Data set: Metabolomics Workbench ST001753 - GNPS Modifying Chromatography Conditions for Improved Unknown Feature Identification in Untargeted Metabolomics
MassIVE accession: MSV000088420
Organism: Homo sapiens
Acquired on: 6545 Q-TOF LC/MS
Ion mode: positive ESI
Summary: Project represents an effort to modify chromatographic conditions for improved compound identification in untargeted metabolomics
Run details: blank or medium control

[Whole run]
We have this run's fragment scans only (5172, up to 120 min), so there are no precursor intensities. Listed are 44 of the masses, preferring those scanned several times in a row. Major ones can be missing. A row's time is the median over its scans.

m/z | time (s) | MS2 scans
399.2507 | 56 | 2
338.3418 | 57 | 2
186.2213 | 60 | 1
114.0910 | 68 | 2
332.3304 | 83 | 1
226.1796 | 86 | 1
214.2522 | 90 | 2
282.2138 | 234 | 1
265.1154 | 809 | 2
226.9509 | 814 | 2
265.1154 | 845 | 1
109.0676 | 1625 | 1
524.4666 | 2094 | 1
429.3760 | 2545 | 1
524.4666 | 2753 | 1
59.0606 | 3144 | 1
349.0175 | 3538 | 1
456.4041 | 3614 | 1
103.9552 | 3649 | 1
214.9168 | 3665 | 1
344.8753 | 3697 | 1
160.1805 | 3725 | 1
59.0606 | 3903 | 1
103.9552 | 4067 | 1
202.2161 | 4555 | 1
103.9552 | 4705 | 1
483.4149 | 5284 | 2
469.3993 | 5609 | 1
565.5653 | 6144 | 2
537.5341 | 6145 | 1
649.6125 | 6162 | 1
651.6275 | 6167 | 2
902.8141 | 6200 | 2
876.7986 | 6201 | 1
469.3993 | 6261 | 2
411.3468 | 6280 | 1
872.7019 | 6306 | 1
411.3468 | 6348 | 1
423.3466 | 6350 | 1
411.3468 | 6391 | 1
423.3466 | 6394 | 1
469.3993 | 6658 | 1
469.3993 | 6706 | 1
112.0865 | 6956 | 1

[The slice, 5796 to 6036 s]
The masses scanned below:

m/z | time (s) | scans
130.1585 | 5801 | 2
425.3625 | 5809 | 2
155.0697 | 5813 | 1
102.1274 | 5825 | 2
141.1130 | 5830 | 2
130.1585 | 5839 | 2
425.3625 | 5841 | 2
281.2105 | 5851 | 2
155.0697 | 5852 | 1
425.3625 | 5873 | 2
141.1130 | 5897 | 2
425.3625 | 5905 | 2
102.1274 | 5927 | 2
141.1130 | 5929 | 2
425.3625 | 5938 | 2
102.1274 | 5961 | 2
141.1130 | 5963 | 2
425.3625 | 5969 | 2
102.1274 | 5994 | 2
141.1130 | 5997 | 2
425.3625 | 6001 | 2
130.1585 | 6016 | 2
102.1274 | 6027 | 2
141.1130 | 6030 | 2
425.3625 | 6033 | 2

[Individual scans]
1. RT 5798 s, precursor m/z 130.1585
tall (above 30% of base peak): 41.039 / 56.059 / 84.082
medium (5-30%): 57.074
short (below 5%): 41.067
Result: Best ion formula, uncertain: C8H20N+. Much of the strong signal is not assigned to this ion.

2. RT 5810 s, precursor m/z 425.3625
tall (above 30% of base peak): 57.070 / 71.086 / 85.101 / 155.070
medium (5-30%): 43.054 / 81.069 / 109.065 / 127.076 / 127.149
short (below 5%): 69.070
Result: [M+H]+ of DINCH (C26H48O4); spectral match. CC(C)CCCCCCOC(=O)C1CCCCC1C(=O)OCCCCCCC(C)C.
Peaks: 57.070 C4H9+ (piece *CC(C)C); 71.086 C5H11+ (piece *CCC(C)C); 81.069 C6H9+; 85.101 C6H13+ (piece *CCCC(C)C); 109.065 C7H9O+; 127.076 C7H11O2+; 127.149 C9H19+ (piece *CCCCCCC(C)C); 155.070 C8H11O3+

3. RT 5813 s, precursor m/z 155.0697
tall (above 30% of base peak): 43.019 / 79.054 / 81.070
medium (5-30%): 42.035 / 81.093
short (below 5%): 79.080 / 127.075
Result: Ion formula C8H11O3+; adduct and structure open.
Peaks: 43.019 C2H3O+; 79.054 C6H7+ (loss of C2H4O3); 81.070 C6H9+ (loss of C2H2O3)
Candidates, with the chance of each: 1,4-Cyclohexanedicarboxylic acid, O=C(O)C1CCC(C(=O)O)CC1 as [M+H-H2O]+ (0.26); Terrein, CC=CC1=CC(=O)C(O)C1O as [M+H]+ (0.04); other (0.70)

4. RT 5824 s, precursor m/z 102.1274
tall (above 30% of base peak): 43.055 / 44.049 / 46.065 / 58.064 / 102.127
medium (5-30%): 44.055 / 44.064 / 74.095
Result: Likely formula C6H15N ([M+H]+, ion C6H16N+). Class: Organonitrogen compounds.
Peaks: 44.049 C2H6N+ (loss of C4H10); 46.065 C2H8N+ (loss of C4H8); 58.064 C3H8N+ (loss of C3H8); 74.095 C4H12N+ (loss of C2H4); 102.127 precursor
Candidates for C6H15N [M+H]+, with the chance of each: Triethylamine, CCN(CC)CC (0.45); other (0.55)

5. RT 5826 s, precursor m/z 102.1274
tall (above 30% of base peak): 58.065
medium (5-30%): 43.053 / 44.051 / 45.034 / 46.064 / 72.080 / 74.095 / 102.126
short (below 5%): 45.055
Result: Likely formula C6H15N ([M+H]+, ion C6H16N+). Class: Organonitrogen compounds.
Peaks: 43.053 C3H7+ (loss of C3H9N); 46.064 C2H8N+ (loss of C4H8); 58.065 C3H8N+ (loss of C3H8); 72.080 C4H10N+ (loss of C2H6); 74.095 C4H12N+ (loss of C2H4)
Candidates for C6H15N [M+H]+, with the chance of each: Triethylamine, CCN(CC)CC (0.35); other (0.65)

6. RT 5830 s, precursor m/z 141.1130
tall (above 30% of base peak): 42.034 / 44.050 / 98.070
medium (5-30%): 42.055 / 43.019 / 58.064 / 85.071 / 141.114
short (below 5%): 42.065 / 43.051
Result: [M+H]+ of C6H12N4; best candidate, uncertain: Methenamine, C1N2CN3CN1CN(C2)C3. This scan alone may not settle the call.
Peaks: 42.034 C2H4N+ (loss of C4H9N3); 44.050 C2H6N+ (loss of C4H7N3); 141.114 precursor
Candidates for C6H12N4 [M+H]+, with the chance of each: Methenamine, C1N2CN3CN1CN(C2)C3 (0.64); 1,3,5,7-tetrazatricyclo[5.1.1.13,5]decane, C1N2CN1CN1CN(C1)C2 (0.16); other (0.20)

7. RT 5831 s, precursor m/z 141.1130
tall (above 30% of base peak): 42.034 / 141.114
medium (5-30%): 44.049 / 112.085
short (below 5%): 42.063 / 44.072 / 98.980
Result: Likely formula C6H12N4 ([M+H]+, ion C6H13N4+).
Peaks: 42.034 C2H4N+ (loss of C4H9N3); 44.049 C2H6N+ (loss of C4H7N3); 141.114 precursor

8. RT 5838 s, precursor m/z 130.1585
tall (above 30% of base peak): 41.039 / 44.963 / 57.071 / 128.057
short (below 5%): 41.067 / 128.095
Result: Ion formula C8H20N+; adduct and structure open. Class: Organonitrogen compounds.
Peaks: 41.039 C3H5+; 57.071 C4H9+ (loss of C4H11N)

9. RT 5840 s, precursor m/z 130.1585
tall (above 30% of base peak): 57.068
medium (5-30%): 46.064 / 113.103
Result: Best ion formula, uncertain: C8H20N+. Much of the strong signal is not assigned to this ion.

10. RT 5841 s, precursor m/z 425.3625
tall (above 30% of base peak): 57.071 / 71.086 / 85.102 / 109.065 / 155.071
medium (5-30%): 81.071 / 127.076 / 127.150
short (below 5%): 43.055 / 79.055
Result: C26H48O4, seen as [M+H]+. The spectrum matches DINCH, CC(C)CCCCCCOC(=O)C1CCCCC1C(=O)OCCCCCCC(C)C (MSI level 2).
Peaks: 57.071 C4H9+ (piece *CC(C)C); 71.086 C5H11+ (piece *CCC(C)C); 81.071 C6H9+; 85.102 C6H13+ (piece *CCCC(C)C); 109.065 C7H9O+; 127.076 C7H11O2+; 155.071 C8H11O3+

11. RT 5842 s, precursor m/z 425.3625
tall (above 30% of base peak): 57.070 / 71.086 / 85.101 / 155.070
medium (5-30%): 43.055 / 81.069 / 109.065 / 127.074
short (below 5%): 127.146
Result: [M+H]+ of DINCH (C26H48O4); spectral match. CC(C)CCCCCCOC(=O)C1CCCCC1C(=O)OCCCCCCC(C)C.
Peaks: 57.070 C4H9+ (piece *CC(C)C); 71.086 C5H11+ (piece *CCC(C)C); 81.069 C6H9+; 85.101 C6H13+ (piece *CCCC(C)C); 109.065 C7H9O+; 127.074 C7H11O2+; 155.070 C8H11O3+

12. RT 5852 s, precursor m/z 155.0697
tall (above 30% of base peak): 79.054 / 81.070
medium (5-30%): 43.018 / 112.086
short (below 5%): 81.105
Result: Likely formula C8H10O3 ([M+H]+, ion C8H11O3+).
Peaks: 43.018 C2H3O+; 79.054 C6H7+ (loss of C2H4O3); 81.070 C6H9+ (loss of C2H2O3)
Candidates for C8H10O3 [M+H]+, with the chance of each: Terrein, CC=CC1=CC(=O)C(O)C1O (0.09); 4-hydroxy-3,5,6-trimethyl-2H-pyran-2-one, Cc1oc(=O)c(C)c(O)c1C (0.03); other (0.88)

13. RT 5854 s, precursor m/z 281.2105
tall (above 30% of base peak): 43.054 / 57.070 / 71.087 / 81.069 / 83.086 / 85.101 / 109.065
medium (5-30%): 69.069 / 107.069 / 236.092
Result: Ion formula C17H29O3+; adduct and structure open.
Peaks: 43.054 C3H7+; 57.070 C4H9+; 69.069 C5H9+; 81.069 C6H9+; 83.086 C6H11+; 85.101 C6H13+; 109.065 C7H9O+

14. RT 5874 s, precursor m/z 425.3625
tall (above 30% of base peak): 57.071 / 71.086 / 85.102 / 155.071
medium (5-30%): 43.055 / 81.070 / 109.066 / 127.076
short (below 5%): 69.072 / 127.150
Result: DINCH, C26H48O4, [M+H]+, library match (level 2). SMILES CC(C)CCCCCCOC(=O)C1CCCCC1C(=O)OCCCCCCC(C)C Regioisomers cannot be ruled out by MS2.
Peaks: 57.071 C4H9+ (piece *CC(C)C); 71.086 C5H11+ (piece *CCC(C)C); 81.070 C6H9+; 85.102 C6H13+ (piece *CCCC(C)C); 109.066 C7H9O+; 127.076 C7H11O2+; 155.071 C8H11O3+

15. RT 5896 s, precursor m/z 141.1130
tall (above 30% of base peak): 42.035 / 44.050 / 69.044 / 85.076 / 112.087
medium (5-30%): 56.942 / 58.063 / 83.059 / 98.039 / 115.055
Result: [M+H]+ of C6H12N4. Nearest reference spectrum Methenamine, C1N2CN3CN1CN(C2)C3; the fit is partial, so an isomer is as likely. Belongs to Organoheterocyclic compounds / Triazinanes.
Peaks: 42.035 C2H4N+ (loss of C4H9N3); 44.050 C2H6N+ (loss of C4H7N3); 69.044 C3H5N2+ (loss of C3H8N2); 83.059 C4H7N2+ (loss of C2H6N2); 85.076 C4H9N2+ (loss of C2H4N2); 112.087 C5H10N3+ (loss of CH3N)

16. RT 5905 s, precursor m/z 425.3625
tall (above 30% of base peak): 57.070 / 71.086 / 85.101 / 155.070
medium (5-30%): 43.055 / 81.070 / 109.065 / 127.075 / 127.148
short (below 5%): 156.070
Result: Level 2: DINCH | C26H48O4 | [M+H]+ | C(CCCCC(C)C)COC(=O)C1CCCCC1C(=O)OCCCCCCC(C)C.
Peaks: 57.070 C4H9+ (piece *CC(C)C); 71.086 C5H11+ (piece *CCC(C)C); 81.070 C6H9+; 85.101 C6H13+ (piece *CCCC(C)C); 109.065 C7H9O+; 127.075 C7H11O2+; 127.148 C9H19+ (piece *CCCCCCC(C)C); 155.070 C8H11O3+

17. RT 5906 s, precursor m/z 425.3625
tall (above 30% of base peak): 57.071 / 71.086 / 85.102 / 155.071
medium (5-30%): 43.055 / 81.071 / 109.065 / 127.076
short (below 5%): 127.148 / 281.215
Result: Neutral formula C26H48O4 ([M+H]+); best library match DINCH, SMILES CC(C)CCCCCCOC(=O)C1CCCCC1C(=O)OCCCCCCC(C)C.
Peaks: 57.071 C4H9+ (piece *CC(C)C); 71.086 C5H11+ (piece *CCC(C)C); 81.071 C6H9+; 85.102 C6H13+ (piece *CCCC(C)C); 109.065 C7H9O+; 127.076 C7H11O2+; 127.148 C9H19+ (piece *CCCCCCC(C)C); 155.071 C8H11O3+

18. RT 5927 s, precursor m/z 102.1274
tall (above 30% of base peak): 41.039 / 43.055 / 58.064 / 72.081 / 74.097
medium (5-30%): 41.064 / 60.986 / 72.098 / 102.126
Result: Ion formula C6H16N+; adduct and structure open. Class: Organonitrogen compounds.
Peaks: 41.039 C3H5+; 43.055 C3H7+ (loss of C3H9N); 58.064 C3H8N+ (loss of C3H8); 72.081 C4H10N+ (loss of C2H6); 74.097 C4H12N+ (loss of C2H4)

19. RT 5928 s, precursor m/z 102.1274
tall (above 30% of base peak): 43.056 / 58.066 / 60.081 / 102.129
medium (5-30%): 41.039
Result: Ion formula C6H16N+; adduct and structure open. Class: Organonitrogen compounds.
Peaks: 41.039 C3H5+; 58.066 C3H8N+ (loss of C3H8); 60.081 C3H10N+ (loss of C3H6); 102.129 precursor

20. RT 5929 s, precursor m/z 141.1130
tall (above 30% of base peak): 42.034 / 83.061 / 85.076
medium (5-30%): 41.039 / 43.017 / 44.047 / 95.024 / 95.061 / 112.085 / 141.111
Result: C6H12N4, [M+H]+: Methenamine or an isomer (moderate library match). C1N2CN3CN1CN(C2)C3. Belongs to Triazinanes.
Peaks: 42.034 C2H4N+ (loss of C4H9N3); 83.061 C4H7N2+ (loss of C2H6N2); 85.076 C4H9N2+ (loss of C2H4N2)

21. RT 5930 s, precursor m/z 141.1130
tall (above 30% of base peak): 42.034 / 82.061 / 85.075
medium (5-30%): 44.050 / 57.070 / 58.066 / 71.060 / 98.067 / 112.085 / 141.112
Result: Putatively Methenamine (C6H12N4, [M+H]+): C1N2CN3CN(C2)CN1C3 Stereochemistry is not determined. Belongs to Organoheterocyclic compounds > Triazinanes.
Peaks: 42.034 C2H4N+ (loss of C4H9N3); 44.050 C2H6N+ (loss of C4H7N3); 58.066 C3H8N+ (loss of C3H5N3); 71.060 C3H7N2+ (loss of C3H6N2)

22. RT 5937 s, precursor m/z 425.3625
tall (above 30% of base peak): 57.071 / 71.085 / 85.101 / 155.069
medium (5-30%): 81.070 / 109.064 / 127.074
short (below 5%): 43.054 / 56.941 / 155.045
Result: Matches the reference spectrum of DINCH. Formula C26H48O4, ion [M+H]+, structure C(C)(C)CCCCCCOC(=O)C1CCCCC1C(=O)OCCCCCCC(C)C.
Peaks: 57.071 C4H9+ (piece *CC(C)C); 71.085 C5H11+ (piece *CCC(C)C); 81.070 C6H9+; 85.101 C6H13+ (piece *CCCC(C)C); 155.069 C8H11O3+

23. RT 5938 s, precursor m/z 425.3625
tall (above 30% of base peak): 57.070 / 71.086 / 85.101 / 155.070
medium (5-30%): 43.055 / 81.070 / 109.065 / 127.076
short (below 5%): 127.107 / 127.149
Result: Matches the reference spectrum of DINCH. Formula C26H48O4, ion [M+H]+, structure C(CCCC(C)C)CCOC(=O)C1CCCCC1C(=O)OCCCCCCC(C)C.
Peaks: 57.070 C4H9+ (piece *CC(C)C); 71.086 C5H11+ (piece *CCC(C)C); 81.070 C6H9+; 85.101 C6H13+ (piece *CCCC(C)C); 109.065 C7H9O+; 127.076 C7H11O2+; 127.149 C9H19+ (piece *CCCCCCC(C)C); 155.070 C8H11O3+

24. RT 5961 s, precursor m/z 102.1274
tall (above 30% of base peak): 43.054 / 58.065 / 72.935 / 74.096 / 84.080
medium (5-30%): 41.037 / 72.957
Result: Ion formula C6H16N+; adduct and structure open. Class: Organonitrogen compounds.
Peaks: 43.054 C3H7+ (loss of C3H9N); 58.065 C3H8N+ (loss of C3H8); 74.096 C4H12N+ (loss of C2H4)

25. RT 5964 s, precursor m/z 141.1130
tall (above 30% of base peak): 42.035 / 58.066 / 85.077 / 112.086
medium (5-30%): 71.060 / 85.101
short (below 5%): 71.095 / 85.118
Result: Putatively Methenamine (C6H12N4, [M+H]+): C1N2CN3CN1CN(C2)C3.
Peaks: 58.066 C3H8N+ (loss of C3H5N3); 71.060 C3H7N2+ (loss of C3H6N2); 85.077 C4H9N2+ (loss of C2H4N2); 112.086 C5H10N3+ (loss of CH3N)

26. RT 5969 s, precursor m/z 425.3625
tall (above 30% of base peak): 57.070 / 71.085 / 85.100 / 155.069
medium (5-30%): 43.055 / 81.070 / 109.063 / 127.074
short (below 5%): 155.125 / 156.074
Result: Putatively DINCH (C26H48O4, [M+H]+): CC(C)CCCCCCOC(=O)C1CCCCC1C(=O)OCCCCCCC(C)C.
Peaks: 57.070 C4H9+ (piece *CC(C)C); 71.085 C5H11+ (piece *CCC(C)C); 81.070 C6H9+; 127.074 C7H11O2+

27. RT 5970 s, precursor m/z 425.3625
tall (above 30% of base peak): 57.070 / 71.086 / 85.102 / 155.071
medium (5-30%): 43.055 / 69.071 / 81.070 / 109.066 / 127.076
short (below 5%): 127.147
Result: DINCH, C26H48O4, [M+H]+, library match (level 2). SMILES CC(C)CCCCCCOC(=O)C1CCCCC1C(=O)OCCCCCCC(C)C.
Peaks: 57.070 C4H9+ (piece *CC(C)C); 71.086 C5H11+ (piece *CCC(C)C); 81.070 C6H9+; 85.102 C6H13+ (piece *CCCC(C)C); 109.066 C7H9O+; 127.076 C7H11O2+; 127.147 C9H19+ (piece *CCCCCCC(C)C); 155.071 C8H11O3+

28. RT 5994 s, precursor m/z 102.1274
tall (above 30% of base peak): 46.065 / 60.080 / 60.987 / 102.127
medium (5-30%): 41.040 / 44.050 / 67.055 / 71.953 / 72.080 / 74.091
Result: Likely formula C6H15N ([M+H]+, ion C6H16N+). Class: Organonitrogen compounds.
Peaks: 41.040 C3H5+; 44.050 C2H6N+ (loss of C4H10); 46.065 C2H8N+ (loss of C4H8); 60.080 C3H10N+ (loss of C3H6); 72.080 C4H10N+ (loss of C2H6); 102.127 precursor
Candidates for C6H15N [M+H]+, with the chance of each: Triethylamine, CCN(CC)CC (0.25); Diisopropylamine, CC(C)NC(C)C (0.06); Dipropylamine, CCCNCCC (0.05); other (0.64)

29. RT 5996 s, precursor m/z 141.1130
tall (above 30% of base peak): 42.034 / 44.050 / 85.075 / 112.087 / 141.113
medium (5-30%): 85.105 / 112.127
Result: [M+H]+ of C6H12N4: Methenamine, C1N2CN3CN1CN(C2)C3. Class: Diazinanes.
Peaks: 42.034 C2H4N+ (loss of C4H9N3); 44.050 C2H6N+ (loss of C4H7N3); 85.075 C4H9N2+ (loss of C2H4N2); 112.087 C5H10N3+ (loss of CH3N); 141.113 precursor
Candidates for C6H12N4 [M+H]+, with the chance of each: Methenamine, C1N2CN3CN1CN(C2)C3 (0.91); other (0.09)

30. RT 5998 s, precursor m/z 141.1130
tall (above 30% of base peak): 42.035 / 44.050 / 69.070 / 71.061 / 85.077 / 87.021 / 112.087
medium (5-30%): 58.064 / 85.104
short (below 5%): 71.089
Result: [M+H]+ of Methenamine (C6H12N4); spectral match. C1N2CN3CN(C2)CN1C3.
Peaks: 42.035 C2H4N+ (loss of C4H9N3); 44.050 C2H6N+ (loss of C4H7N3); 71.061 C3H7N2+ (loss of C3H6N2); 85.077 C4H9N2+ (loss of C2H4N2); 112.087 C5H10N3+ (loss of CH3N)

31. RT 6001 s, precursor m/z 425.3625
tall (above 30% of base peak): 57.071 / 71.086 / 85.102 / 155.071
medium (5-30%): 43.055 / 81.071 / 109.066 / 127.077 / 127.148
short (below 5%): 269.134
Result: C26H48O4, seen as [M+H]+. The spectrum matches DINCH, C(CCCCOC(=O)C1CCCCC1C(=O)OCCCCCCC(C)C)CC(C)C (MSI level 2).
Peaks: 57.071 C4H9+ (piece *CC(C)C); 71.086 C5H11+ (piece *CCC(C)C); 81.071 C6H9+; 85.102 C6H13+ (piece *CCCC(C)C); 109.066 C7H9O+; 127.148 C9H19+ (piece *CCCCCCC(C)C); 155.071 C8H11O3+

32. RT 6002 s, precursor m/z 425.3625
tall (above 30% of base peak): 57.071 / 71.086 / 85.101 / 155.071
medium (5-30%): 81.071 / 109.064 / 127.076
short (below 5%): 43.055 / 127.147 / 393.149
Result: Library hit: DINCH; C26H48O4; [M+H]+; CC(C)CCCCCCOC(=O)C1CCCCC1C(=O)OCCCCCCC(C)C.
Peaks: 57.071 C4H9+ (piece *CC(C)C); 71.086 C5H11+ (piece *CCC(C)C); 81.071 C6H9+; 85.101 C6H13+ (piece *CCCC(C)C); 109.064 C7H9O+; 127.076 C7H11O2+; 127.147 C9H19+ (piece *CCCCCCC(C)C); 155.071 C8H11O3+

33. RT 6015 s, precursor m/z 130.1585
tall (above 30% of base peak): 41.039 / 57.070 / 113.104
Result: Ion formula C8H20N+; adduct and structure open. Class: Organonitrogen compounds.
Peaks: 41.039 C3H5+; 57.070 C4H9+ (loss of C4H11N)

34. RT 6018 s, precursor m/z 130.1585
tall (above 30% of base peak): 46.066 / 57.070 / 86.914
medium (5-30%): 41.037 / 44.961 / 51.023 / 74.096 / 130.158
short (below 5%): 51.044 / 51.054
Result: Ion formula C8H20N+; adduct and structure open. Class: Organonitrogen compounds.
Peaks: 46.066 C2H8N+ (loss of C6H12); 57.070 C4H9+ (loss of C4H11N); 74.096 C4H12N+ (loss of C4H8); 130.158 precursor

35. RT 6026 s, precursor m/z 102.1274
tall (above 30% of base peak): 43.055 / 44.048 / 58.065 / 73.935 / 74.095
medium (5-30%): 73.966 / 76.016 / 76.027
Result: Ion formula C6H16N+; adduct and structure open. Class: Organonitrogen compounds.
Peaks: 43.055 C3H7+ (loss of C3H9N); 44.048 C2H6N+ (loss of C4H10); 58.065 C3H8N+ (loss of C3H8)

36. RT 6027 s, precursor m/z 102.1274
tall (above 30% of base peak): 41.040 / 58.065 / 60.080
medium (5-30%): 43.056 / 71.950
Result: Ion formula C6H16N+; adduct and structure open. Class: Organonitrogen compounds.
Peaks: 58.065 C3H8N+ (loss of C3H8); 60.080 C3H10N+ (loss of C3H6)

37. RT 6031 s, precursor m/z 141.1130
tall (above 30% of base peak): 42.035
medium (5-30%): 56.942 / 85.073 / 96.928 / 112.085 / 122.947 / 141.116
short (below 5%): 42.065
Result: [M+H]+ of C6H12N4, probably Methenamine, C1N2CN3CN1CN(C2)C3. This scan alone may not settle the call.
Peaks: 42.035 C2H4N+ (loss of C4H9N3)
Candidates for C6H12N4 [M+H]+, with the chance of each: Methenamine, C1N2CN3CN1CN(C2)C3 (0.86); other (0.14)

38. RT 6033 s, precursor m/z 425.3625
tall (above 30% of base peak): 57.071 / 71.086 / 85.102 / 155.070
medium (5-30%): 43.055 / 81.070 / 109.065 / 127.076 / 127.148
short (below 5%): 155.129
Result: Putatively DINCH (C26H48O4, [M+H]+): CC(C)CCCCCCOC(=O)C1CCCCC1C(=O)OCCCCCCC(C)C.
Peaks: 57.071 C4H9+ (piece *CC(C)C); 71.086 C5H11+ (piece *CCC(C)C); 81.070 C6H9+; 85.102 C6H13+ (piece *CCCC(C)C); 109.065 C7H9O+; 127.076 C7H11O2+; 127.148 C9H19+ (piece *CCCCCCC(C)C); 155.070 C8H11O3+

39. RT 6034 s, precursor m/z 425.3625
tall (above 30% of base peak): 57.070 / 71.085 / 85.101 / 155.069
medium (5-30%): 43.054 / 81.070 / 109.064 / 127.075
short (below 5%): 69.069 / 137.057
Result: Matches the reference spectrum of DINCH. Formula C26H48O4, ion [M+H]+, structure CC(C)CCCCCCOC(=O)C1CCCCC1C(=O)OCCCCCCC(C)C.
Peaks: 57.070 C4H9+ (piece *CC(C)C); 71.085 C5H11+ (piece *CCC(C)C); 81.070 C6H9+; 85.101 C6H13+ (piece *CCCC(C)C); 109.064 C7H9O+; 127.075 C7H11O2+; 155.069 C8H11O3+

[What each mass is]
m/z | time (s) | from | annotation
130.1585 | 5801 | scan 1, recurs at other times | tentatively C8H20N+ (the spectrum may be mixed) (perhaps background, or a peak's tail)
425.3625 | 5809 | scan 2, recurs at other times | putatively DINCH, C26H48O4 [M+H]+, usually a lab contaminant (perhaps background, or a peak's tail)
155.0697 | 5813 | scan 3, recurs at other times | C8H11O3+ (perhaps background, or a peak's tail)
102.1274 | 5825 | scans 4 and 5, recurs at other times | probably C6H15N [M+H]+ (perhaps background, or a peak's tail)
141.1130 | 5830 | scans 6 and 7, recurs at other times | tentatively Methenamine, C6H12N4 [M+H]+, usually a lab contaminant (perhaps background, or a peak's tail)
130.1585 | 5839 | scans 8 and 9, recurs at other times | C8H20N+ (perhaps background, or a peak's tail)
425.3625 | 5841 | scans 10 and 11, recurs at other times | putatively DINCH, C26H48O4 [M+H]+, usually a lab contaminant (perhaps background, or a peak's tail)
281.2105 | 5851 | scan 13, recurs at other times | C17H29O3+ (perhaps background, or a peak's tail)
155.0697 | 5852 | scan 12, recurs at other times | probably C8H10O3 [M+H]+ (perhaps background, or a peak's tail)
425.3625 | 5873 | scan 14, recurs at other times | putatively DINCH, C26H48O4 [M+H]+, usually a lab contaminant (perhaps background, or a peak's tail)
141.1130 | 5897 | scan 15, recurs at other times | tentatively Methenamine or an isomer, C6H12N4 [M+H]+, usually a lab contaminant (perhaps background, or a peak's tail)
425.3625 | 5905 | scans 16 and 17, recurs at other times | putatively DINCH, C26H48O4 [M+H]+, usually a lab contaminant (perhaps background, or a peak's tail)
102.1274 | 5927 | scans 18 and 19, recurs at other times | C6H16N+ (perhaps background, or a peak's tail)
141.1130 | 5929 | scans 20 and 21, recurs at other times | putatively Methenamine, C6H12N4 [M+H]+, usually a lab contaminant (perhaps background, or a peak's tail)
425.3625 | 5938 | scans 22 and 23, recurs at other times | putatively DINCH, C26H48O4 [M+H]+, usually a lab contaminant (perhaps background, or a peak's tail)
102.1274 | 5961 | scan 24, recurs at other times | C6H16N+ (perhaps background, or a peak's tail)
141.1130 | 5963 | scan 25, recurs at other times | putatively Methenamine, C6H12N4 [M+H]+, usually a lab contaminant (perhaps background, or a peak's tail)
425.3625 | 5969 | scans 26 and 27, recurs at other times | putatively DINCH, C26H48O4 [M+H]+, usually a lab contaminant (perhaps background, or a peak's tail)
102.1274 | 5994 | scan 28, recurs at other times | probably C6H15N [M+H]+ (perhaps background, or a peak's tail)
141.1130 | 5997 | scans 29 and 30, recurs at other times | Methenamine, C6H12N4 [M+H]+, usually a lab contaminant (perhaps background, or a peak's tail)
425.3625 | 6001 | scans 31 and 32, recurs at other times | putatively DINCH, C26H48O4 [M+H]+, usually a lab contaminant (perhaps background, or a peak's tail)
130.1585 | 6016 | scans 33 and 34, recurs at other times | C8H20N+ (perhaps background, or a peak's tail)
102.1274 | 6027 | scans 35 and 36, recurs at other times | C6H16N+ (perhaps background, or a peak's tail)
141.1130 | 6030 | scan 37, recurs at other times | likely Methenamine, C6H12N4 [M+H]+, usually a lab contaminant (perhaps background, or a peak's tail)
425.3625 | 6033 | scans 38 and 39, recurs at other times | putatively DINCH, C26H48O4 [M+H]+, usually a lab contaminant (perhaps background, or a peak's tail)